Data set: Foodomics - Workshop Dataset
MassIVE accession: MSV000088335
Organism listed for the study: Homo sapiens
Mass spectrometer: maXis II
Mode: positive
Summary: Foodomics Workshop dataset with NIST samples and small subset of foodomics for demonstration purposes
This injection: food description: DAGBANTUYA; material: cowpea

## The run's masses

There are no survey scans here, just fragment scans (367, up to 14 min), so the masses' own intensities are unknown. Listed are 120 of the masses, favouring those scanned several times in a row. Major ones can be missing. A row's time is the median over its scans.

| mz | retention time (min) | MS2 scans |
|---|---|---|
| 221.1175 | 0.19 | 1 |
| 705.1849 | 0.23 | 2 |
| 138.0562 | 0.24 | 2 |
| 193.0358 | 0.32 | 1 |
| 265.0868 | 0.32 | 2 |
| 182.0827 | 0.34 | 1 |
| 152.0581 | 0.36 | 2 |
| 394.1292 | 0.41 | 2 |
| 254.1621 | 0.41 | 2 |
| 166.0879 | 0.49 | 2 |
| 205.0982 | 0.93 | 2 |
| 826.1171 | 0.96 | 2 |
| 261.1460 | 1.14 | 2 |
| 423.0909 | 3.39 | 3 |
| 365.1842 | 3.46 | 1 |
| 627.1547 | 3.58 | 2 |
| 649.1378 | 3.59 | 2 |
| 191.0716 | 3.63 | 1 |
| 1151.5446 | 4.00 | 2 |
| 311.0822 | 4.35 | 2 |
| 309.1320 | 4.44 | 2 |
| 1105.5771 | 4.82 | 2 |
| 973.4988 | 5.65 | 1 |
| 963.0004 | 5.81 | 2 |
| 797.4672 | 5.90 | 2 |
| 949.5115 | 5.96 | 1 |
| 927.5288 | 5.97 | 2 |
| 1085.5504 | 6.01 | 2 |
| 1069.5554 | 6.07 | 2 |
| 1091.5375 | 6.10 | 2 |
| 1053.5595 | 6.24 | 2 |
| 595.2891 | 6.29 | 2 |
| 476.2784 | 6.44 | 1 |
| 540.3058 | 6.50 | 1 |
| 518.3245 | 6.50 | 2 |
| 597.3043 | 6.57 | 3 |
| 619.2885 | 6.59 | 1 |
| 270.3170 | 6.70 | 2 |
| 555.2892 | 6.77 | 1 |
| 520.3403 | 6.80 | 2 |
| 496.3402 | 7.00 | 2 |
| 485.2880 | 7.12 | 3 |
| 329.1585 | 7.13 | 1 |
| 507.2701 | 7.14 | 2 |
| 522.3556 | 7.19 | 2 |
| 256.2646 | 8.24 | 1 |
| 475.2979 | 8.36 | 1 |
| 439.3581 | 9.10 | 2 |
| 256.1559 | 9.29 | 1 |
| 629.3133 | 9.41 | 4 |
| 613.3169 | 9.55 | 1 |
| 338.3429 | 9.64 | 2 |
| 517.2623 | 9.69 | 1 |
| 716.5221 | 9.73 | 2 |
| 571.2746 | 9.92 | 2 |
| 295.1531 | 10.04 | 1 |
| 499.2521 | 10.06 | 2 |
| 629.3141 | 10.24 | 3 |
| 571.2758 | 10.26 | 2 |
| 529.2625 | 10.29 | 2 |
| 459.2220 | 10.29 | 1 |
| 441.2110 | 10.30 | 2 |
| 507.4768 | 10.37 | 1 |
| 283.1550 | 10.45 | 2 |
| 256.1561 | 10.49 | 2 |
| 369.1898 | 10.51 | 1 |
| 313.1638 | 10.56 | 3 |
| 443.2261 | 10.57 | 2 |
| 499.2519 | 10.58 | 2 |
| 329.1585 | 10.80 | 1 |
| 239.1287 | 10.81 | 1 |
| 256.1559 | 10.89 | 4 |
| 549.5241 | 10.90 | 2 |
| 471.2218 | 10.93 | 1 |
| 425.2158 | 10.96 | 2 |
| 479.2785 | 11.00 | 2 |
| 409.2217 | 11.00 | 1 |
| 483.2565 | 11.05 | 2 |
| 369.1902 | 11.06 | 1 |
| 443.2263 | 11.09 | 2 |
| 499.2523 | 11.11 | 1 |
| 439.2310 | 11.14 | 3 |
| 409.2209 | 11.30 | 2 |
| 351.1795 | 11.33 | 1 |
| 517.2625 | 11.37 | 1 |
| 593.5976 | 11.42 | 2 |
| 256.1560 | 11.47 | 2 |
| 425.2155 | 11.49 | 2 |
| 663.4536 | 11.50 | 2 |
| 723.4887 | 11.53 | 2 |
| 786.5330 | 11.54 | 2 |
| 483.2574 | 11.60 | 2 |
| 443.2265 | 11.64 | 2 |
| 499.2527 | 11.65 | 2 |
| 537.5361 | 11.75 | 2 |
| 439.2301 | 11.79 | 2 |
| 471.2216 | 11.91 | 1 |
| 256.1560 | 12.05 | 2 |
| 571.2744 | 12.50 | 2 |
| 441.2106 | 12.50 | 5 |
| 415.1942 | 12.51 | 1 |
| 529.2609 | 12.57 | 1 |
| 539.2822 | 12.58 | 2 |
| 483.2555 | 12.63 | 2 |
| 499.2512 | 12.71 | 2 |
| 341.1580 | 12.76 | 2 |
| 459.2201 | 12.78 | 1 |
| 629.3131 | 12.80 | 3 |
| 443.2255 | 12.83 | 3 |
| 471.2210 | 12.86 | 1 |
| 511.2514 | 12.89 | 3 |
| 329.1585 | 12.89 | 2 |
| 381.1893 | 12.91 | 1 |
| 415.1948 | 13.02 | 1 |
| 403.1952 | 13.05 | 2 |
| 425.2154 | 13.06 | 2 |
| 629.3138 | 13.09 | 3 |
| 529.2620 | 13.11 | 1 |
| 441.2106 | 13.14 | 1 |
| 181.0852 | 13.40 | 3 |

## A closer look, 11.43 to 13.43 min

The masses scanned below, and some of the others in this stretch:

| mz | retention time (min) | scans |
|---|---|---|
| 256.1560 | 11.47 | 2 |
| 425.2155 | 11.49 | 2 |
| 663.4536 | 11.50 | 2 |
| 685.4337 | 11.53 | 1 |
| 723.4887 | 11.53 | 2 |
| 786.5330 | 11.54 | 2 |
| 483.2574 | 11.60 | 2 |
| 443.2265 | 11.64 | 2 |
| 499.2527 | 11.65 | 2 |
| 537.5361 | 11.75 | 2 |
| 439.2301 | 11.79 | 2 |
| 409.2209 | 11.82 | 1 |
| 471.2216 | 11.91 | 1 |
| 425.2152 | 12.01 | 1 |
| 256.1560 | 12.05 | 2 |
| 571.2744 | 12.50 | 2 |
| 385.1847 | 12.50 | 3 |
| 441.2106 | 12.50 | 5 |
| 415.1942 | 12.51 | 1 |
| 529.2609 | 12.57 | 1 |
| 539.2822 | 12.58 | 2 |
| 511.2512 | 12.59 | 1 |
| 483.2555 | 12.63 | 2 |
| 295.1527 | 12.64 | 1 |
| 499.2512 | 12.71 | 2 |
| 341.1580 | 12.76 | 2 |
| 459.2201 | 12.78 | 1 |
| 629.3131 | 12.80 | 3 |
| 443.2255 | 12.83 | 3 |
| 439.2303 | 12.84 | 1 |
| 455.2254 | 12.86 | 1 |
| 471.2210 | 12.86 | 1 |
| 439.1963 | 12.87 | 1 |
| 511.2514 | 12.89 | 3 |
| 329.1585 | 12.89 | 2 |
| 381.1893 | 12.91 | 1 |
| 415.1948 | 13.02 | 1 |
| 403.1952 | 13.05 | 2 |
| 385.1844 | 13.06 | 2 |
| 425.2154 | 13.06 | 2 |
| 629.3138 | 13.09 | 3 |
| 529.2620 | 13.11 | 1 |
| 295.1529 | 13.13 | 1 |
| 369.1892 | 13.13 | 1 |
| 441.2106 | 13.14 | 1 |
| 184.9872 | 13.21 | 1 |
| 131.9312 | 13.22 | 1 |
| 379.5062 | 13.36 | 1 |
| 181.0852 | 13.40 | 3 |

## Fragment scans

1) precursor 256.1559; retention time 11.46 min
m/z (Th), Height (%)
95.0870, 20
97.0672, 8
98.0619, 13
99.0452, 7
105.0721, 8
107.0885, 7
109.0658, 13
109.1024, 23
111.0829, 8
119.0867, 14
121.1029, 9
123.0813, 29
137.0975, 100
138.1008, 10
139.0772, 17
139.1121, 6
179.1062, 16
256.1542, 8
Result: Composition C13H22NO4+; not identified further.
Annotated peaks:
256.1542 C13H22NO4+ precursor
139.1121 C9H15O+
139.0772 C8H11O2+
137.0975 C9H13O+
121.1029 C9H13+
119.0867 C9H11+
111.0829 C7H11O+
109.1024 C8H13+
109.0658 C7H9O+
107.0885 C8H11+
105.0721 C8H9+
99.0452 C5H7O2+
98.0619 C5H8NO+
97.0672 C6H9O+
95.0870 C7H11+

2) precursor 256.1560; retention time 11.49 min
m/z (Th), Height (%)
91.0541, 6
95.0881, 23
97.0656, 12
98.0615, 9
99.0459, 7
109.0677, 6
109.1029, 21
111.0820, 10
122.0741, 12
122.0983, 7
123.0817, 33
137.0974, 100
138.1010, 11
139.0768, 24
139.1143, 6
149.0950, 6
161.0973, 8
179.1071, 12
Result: Composition C13H22NO4+; not identified further.
Annotated peaks:
161.0973 C11H13O+
139.1143 C9H15O+
139.0768 C8H11O2+
137.0974 C9H13O+
122.0983 C8H12N+
111.0820 C7H11O+
109.1029 C8H13+
109.0677 C7H9O+
99.0459 C5H7O2+
98.0615 C5H8NO+
97.0656 C6H9O+
95.0881 C7H11+
91.0541 C7H7+

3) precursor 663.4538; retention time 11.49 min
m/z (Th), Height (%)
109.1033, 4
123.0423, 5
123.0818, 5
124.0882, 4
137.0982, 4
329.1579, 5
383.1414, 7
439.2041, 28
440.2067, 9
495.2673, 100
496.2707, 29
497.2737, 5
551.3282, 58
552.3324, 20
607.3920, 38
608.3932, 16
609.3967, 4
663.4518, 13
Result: Level 2: Tris(2,4-di-tert-butylphenyl)phosphate | C42H63O4P | [M+H]+ | CC(C)(C)c1ccc(OP(=O)(Oc2ccc(C(C)(C)C)cc2C(C)(C)C)Oc2ccc(C(C)(C)C)cc2C(C)(C)C)c(C(C)(C)C)c1. Class: Organic acids and derivatives / Organic phosphoric acids and derivatives.
Annotated peaks:
607.3920 C38H56O4P+ (loss of C4H8)
551.3282 C34H48O4P+
495.2673 C30H40O4P+
439.2041 C26H32O4P+
383.1414 C22H24O4P+

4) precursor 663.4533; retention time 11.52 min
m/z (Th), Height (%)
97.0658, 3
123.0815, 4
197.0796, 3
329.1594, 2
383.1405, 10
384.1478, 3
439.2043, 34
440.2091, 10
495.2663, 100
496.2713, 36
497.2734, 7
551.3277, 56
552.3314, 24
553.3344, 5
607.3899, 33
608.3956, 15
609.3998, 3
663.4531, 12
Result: Tris(2,4-di-tert-butylphenyl)phosphate, C42H63O4P, [M+H]+, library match (level 2). SMILES CC(C)(C)c1ccc(OP(=O)(Oc2ccc(C(C)(C)C)cc2C(C)(C)C)Oc2ccc(C(C)(C)C)cc2C(C)(C)C)c(C(C)(C)C)c1.
Annotated peaks:
663.4531 C42H64O4P+ precursor
607.3899 C38H56O4P+ (loss of C4H8)
551.3277 C34H48O4P+
495.2663 C30H40O4P+
439.2043 C26H32O4P+
383.1405 C22H24O4P+

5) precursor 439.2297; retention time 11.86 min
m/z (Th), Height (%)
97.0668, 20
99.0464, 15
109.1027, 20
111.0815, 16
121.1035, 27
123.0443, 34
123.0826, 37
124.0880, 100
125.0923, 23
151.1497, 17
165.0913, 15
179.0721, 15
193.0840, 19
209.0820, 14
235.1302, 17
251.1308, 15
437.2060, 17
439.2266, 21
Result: Low-mass fragments fit 121.1035 C9H13+. No formula scored well. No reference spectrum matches.

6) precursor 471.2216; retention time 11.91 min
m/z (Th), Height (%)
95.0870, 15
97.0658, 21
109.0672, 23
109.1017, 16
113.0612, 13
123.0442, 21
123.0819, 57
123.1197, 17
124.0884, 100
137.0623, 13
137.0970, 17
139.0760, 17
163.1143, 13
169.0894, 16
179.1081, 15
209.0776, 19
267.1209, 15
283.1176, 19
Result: Low-mass fragments fit 123.1197 C9H15+, 95.0870 C7H11+. Tentative formulas, best first: C30H31O5+ 0.08. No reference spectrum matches.

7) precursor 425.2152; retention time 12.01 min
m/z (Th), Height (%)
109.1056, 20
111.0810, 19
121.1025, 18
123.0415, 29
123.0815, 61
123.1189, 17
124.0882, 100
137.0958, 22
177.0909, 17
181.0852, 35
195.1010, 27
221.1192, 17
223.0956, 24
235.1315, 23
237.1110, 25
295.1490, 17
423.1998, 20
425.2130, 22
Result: Best ion formula, uncertain: C20H34NaO8+. This spectrum alone may not be enough to confirm it.
Annotated peaks:
235.1315 C12H20NaO3+
223.0956 C10H16NaO4+
181.0852 C8H14NaO3+
123.1189 C9H15+
121.1025 C9H13+

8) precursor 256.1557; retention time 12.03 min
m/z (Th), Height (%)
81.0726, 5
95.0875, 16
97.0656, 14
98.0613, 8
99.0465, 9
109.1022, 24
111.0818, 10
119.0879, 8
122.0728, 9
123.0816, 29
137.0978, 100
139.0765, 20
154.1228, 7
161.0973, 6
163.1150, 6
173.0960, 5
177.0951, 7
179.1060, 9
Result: Composition C13H22NO4+; not identified further.
Annotated peaks:
173.0960 C12H13O+
163.1150 C11H15O+ (loss of C2H7NO3)
161.0973 C11H13O+
154.1228 C9H16NO+
139.0765 C8H11O2+
137.0978 C9H13O+
119.0879 C9H11+
111.0818 C7H11O+
109.1022 C8H13+
99.0465 C5H7O2+
98.0613 C5H8NO+
97.0656 C6H9O+
95.0875 C7H11+

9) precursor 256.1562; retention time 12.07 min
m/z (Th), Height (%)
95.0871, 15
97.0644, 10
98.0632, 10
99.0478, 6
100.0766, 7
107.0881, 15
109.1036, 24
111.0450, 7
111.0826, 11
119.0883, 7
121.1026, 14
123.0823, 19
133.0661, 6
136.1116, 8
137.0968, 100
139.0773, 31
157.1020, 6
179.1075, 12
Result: Composition C13H22NO4+; not identified further.
Annotated peaks:
157.1020 C12H13+
139.0773 C8H11O2+
137.0968 C9H13O+
136.1116 C9H14N+
133.0661 C9H9O+
121.1026 C9H13+
119.0883 C9H11+
111.0826 C7H11O+
111.0450 C6H7O2+
109.1036 C8H13+
107.0881 C8H11+
100.0766 C5H10NO+
97.0644 C6H9O+
95.0871 C7H11+

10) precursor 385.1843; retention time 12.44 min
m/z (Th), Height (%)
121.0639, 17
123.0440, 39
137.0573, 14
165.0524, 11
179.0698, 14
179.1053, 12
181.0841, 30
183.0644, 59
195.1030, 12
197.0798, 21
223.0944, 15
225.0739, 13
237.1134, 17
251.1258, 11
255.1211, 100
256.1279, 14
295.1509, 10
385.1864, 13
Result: Best ion formula, uncertain: C17H30NaO8+.
Annotated peaks:
385.1864 C17H30NaO8+ precursor
251.1258 C12H20NaO4+
225.0739 C9H14NaO5+
223.0944 C10H16NaO4+
183.0644 C7H12NaO4+
181.0841 C8H14NaO3+
165.0524 C7H10NaO3+
121.0639 C6H10NaO+

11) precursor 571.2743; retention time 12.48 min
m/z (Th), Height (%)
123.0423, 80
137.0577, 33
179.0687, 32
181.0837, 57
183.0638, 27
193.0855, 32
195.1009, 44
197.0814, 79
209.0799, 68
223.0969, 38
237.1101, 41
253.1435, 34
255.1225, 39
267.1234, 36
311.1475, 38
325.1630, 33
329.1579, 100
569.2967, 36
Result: Tentative formulas, best first: C26H44NaO12+ 0.11. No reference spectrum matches.

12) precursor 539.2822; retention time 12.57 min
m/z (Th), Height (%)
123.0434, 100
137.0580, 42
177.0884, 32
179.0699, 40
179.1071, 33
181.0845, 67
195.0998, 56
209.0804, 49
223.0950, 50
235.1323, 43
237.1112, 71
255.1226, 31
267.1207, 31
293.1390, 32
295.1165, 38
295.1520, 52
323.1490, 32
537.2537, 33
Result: Tentative formulas, best first: C27H43N2O7S+ 0.10. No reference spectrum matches.

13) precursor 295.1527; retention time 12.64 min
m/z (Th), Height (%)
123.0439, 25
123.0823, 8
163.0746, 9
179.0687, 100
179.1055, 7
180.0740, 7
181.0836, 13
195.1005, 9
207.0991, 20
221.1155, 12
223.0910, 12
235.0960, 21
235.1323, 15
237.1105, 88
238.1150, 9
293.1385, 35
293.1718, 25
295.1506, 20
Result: Best ion formula, uncertain: C14H24NaO5+.
Annotated peaks:
235.1323 C12H20NaO3+ (loss of C2H4O2)
235.0960 C11H16NaO4+ (loss of C3H8O)
221.1155 C11H18NaO3+ (loss of C3H6O2)
207.0991 C10H16NaO3+ (loss of C4H8O2)
181.0836 C8H14NaO3+
163.0746 C8H12NaO2+

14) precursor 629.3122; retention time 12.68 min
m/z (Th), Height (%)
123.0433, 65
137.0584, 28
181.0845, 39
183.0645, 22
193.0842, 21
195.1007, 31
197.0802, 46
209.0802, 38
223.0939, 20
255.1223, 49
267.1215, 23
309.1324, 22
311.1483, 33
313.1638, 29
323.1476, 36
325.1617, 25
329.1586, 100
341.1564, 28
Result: Tentative formulas, best first: C36H46NaO8+ 0.13. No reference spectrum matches.

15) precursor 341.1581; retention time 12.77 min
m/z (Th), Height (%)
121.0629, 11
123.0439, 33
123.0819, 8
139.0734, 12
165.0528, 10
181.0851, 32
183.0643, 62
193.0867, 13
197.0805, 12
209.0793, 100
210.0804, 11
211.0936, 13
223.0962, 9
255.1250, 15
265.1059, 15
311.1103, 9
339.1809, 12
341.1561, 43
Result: Best ion formula, uncertain: C15H26NaO7+. This spectrum alone may not be enough to confirm it.
Annotated peaks:
311.1103 C13H20NaO7+ (loss of C2H6)
265.1059 C12H18NaO5+ (loss of C3H8O2)
211.0936 C9H16NaO4+
193.0867 C9H14NaO3+
183.0643 C7H12NaO4+
181.0851 C8H14NaO3+
165.0528 C7H10NaO3+
139.0734 C6H12NaO2+
121.0629 C6H10NaO+

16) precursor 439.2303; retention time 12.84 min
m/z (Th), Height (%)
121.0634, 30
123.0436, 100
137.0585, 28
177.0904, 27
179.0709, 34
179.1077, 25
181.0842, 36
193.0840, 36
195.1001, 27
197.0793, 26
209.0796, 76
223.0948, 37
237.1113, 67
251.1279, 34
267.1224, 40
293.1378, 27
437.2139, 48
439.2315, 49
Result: Tentative formulas, best first: C21H36NaO8+ 0.12. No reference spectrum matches.

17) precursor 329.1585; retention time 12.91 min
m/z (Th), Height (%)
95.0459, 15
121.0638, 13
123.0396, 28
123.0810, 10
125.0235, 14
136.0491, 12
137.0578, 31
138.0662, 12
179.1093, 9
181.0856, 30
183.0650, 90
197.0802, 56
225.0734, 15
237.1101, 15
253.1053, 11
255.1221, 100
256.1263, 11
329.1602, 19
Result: Tentative formulas, best first: C14H26NaO7+ 0.12. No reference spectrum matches.

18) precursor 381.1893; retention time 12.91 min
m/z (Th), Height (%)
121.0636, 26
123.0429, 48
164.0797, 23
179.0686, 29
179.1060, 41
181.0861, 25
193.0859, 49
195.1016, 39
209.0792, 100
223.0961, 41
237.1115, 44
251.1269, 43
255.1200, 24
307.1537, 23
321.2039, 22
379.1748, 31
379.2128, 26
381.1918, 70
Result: Tentative formulas, best first: C18H30NaO7+ 0.13. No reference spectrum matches.

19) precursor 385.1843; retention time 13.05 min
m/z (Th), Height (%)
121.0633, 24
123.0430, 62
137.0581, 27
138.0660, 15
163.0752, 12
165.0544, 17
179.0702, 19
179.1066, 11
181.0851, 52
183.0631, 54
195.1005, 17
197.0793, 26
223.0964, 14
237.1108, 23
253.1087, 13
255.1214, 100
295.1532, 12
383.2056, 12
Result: Best ion formula, uncertain: C17H30NaO8+.
Annotated peaks:
295.1532 C14H24NaO5+ (loss of C3H6O3)
253.1087 C11H18NaO5+
223.0964 C10H16NaO4+
183.0631 C7H12NaO4+
181.0851 C8H14NaO3+
121.0633 C6H10NaO+

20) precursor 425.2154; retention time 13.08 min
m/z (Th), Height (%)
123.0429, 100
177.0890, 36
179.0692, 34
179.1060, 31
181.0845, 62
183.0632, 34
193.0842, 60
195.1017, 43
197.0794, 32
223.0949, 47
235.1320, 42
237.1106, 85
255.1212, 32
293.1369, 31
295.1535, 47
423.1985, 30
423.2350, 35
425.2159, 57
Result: Ion C20H34NaO8+, likely [M+Na]+ of C20H34O8; structure open. This scan alone may not settle the call.
Annotated peaks:
425.2159 C20H34NaO8+ precursor
293.1369 C14H22NaO5+
235.1320 C12H20NaO3+
223.0949 C10H16NaO4+
193.0842 C9H14NaO3+
183.0632 C7H12NaO4+
181.0845 C8H14NaO3+
177.0890 C9H14NaO2+

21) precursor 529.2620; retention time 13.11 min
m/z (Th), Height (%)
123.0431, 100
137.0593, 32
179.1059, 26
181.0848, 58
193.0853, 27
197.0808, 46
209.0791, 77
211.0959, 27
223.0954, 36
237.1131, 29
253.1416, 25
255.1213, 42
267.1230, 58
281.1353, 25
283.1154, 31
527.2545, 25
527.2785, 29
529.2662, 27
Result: Tentative formulas, best first: C24H42NaO11+ 0.09. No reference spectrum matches.

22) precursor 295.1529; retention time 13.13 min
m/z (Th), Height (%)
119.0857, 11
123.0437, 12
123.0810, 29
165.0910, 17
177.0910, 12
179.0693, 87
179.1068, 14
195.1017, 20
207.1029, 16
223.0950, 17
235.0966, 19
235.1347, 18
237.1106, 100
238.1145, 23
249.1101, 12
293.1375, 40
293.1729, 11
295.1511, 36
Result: Best ion formula, uncertain: C14H24NaO5+.
Annotated peaks:
295.1511 C14H24NaO5+ precursor
249.1101 C12H18NaO4+ (loss of C2H6O)
235.0966 C11H16NaO4+ (loss of C3H8O)
223.0950 C10H16NaO4+ (loss of C4H8O)

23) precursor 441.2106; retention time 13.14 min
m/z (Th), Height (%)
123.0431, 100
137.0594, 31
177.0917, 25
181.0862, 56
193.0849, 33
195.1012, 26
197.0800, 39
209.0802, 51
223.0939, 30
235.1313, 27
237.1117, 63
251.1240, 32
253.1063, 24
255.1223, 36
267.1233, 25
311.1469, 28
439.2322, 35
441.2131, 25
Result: No formula scored well. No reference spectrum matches.

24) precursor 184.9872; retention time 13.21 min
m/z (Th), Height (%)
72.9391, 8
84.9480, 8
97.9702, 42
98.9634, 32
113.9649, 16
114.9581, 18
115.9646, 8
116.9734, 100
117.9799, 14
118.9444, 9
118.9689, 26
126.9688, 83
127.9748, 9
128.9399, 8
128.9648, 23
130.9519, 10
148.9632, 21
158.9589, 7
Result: Reads as inorganic or metal-containing ion.

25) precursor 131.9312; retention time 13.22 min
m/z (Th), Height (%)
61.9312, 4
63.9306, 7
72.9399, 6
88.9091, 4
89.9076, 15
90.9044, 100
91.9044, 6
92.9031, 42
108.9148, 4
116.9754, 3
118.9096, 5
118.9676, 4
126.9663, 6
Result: Reads as inorganic or metal-containing ion.

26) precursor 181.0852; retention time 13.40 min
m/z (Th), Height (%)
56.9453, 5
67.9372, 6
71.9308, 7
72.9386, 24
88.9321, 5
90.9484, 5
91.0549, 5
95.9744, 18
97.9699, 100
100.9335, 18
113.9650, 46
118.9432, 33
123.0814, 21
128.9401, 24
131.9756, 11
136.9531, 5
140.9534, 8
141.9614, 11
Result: Reads as inorganic or metal-containing ion.

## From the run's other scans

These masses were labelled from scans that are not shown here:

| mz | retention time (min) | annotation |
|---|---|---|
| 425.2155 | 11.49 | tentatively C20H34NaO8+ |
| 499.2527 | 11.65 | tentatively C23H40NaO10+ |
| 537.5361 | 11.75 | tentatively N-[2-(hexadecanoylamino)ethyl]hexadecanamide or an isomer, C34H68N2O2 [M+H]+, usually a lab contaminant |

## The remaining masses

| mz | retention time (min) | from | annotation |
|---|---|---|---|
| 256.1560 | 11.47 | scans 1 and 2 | C13H22NO4+ |
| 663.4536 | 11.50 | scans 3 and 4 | putatively Tris(2,4-di-tert-butylphenyl)phosphate, C42H63O4P [M+H]+, usually a lab contaminant |
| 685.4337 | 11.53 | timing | probably [M+Na]+ of the molecule that gives 663.4536 (putatively Tris(2,4-di-tert-butylphenyl)phosphate), usually a lab contaminant |
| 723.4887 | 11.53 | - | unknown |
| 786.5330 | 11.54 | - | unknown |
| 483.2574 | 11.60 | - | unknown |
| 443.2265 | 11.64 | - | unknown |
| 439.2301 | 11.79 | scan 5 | unknown |
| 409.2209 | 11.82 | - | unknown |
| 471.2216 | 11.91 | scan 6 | unknown |
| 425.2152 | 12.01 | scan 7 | tentatively C20H34NaO8+ |
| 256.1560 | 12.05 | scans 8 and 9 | C13H22NO4+ |
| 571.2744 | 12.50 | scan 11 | unknown |
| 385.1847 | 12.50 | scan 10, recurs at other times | tentatively C17H30NaO8+ (perhaps background, or a peak's tail) |
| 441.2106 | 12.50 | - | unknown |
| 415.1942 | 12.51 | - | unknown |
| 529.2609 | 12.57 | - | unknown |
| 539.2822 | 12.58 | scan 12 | unknown |
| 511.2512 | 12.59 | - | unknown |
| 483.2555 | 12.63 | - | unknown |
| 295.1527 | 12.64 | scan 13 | tentatively C14H24NaO5+ |
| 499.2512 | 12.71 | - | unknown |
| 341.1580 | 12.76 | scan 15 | tentatively C15H26NaO7+ |
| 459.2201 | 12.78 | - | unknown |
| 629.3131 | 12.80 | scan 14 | unknown |
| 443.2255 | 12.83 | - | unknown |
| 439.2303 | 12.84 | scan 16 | unknown |
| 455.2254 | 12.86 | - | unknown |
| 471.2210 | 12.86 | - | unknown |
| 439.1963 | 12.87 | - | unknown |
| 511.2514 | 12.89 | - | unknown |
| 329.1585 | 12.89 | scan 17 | unknown |
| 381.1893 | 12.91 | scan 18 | unknown |
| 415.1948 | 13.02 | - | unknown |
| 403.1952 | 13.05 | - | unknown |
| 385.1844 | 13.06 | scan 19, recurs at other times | tentatively C17H30NaO8+ (perhaps background, or a peak's tail) |
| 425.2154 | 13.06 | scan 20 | probably C20H34O8 [M+Na]+ |
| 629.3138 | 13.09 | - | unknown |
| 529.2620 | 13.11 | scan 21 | unknown |
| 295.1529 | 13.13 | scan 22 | tentatively C14H24NaO5+ |
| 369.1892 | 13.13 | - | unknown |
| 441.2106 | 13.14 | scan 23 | unknown |
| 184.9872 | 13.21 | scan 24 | probably an inorganic or metal-containing ion |
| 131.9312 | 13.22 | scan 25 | probably an inorganic or metal-containing ion |
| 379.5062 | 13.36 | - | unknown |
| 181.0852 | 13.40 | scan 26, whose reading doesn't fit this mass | unknown |

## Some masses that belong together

- At 11.50 min, 2 masses probably come from one molecule, putatively Tris(2,4-di-tert-butylphenyl)phosphate (C42H63O4P), usually a lab contaminant: 663.4536 [M+H]+ and 685.4337 [M+Na]+.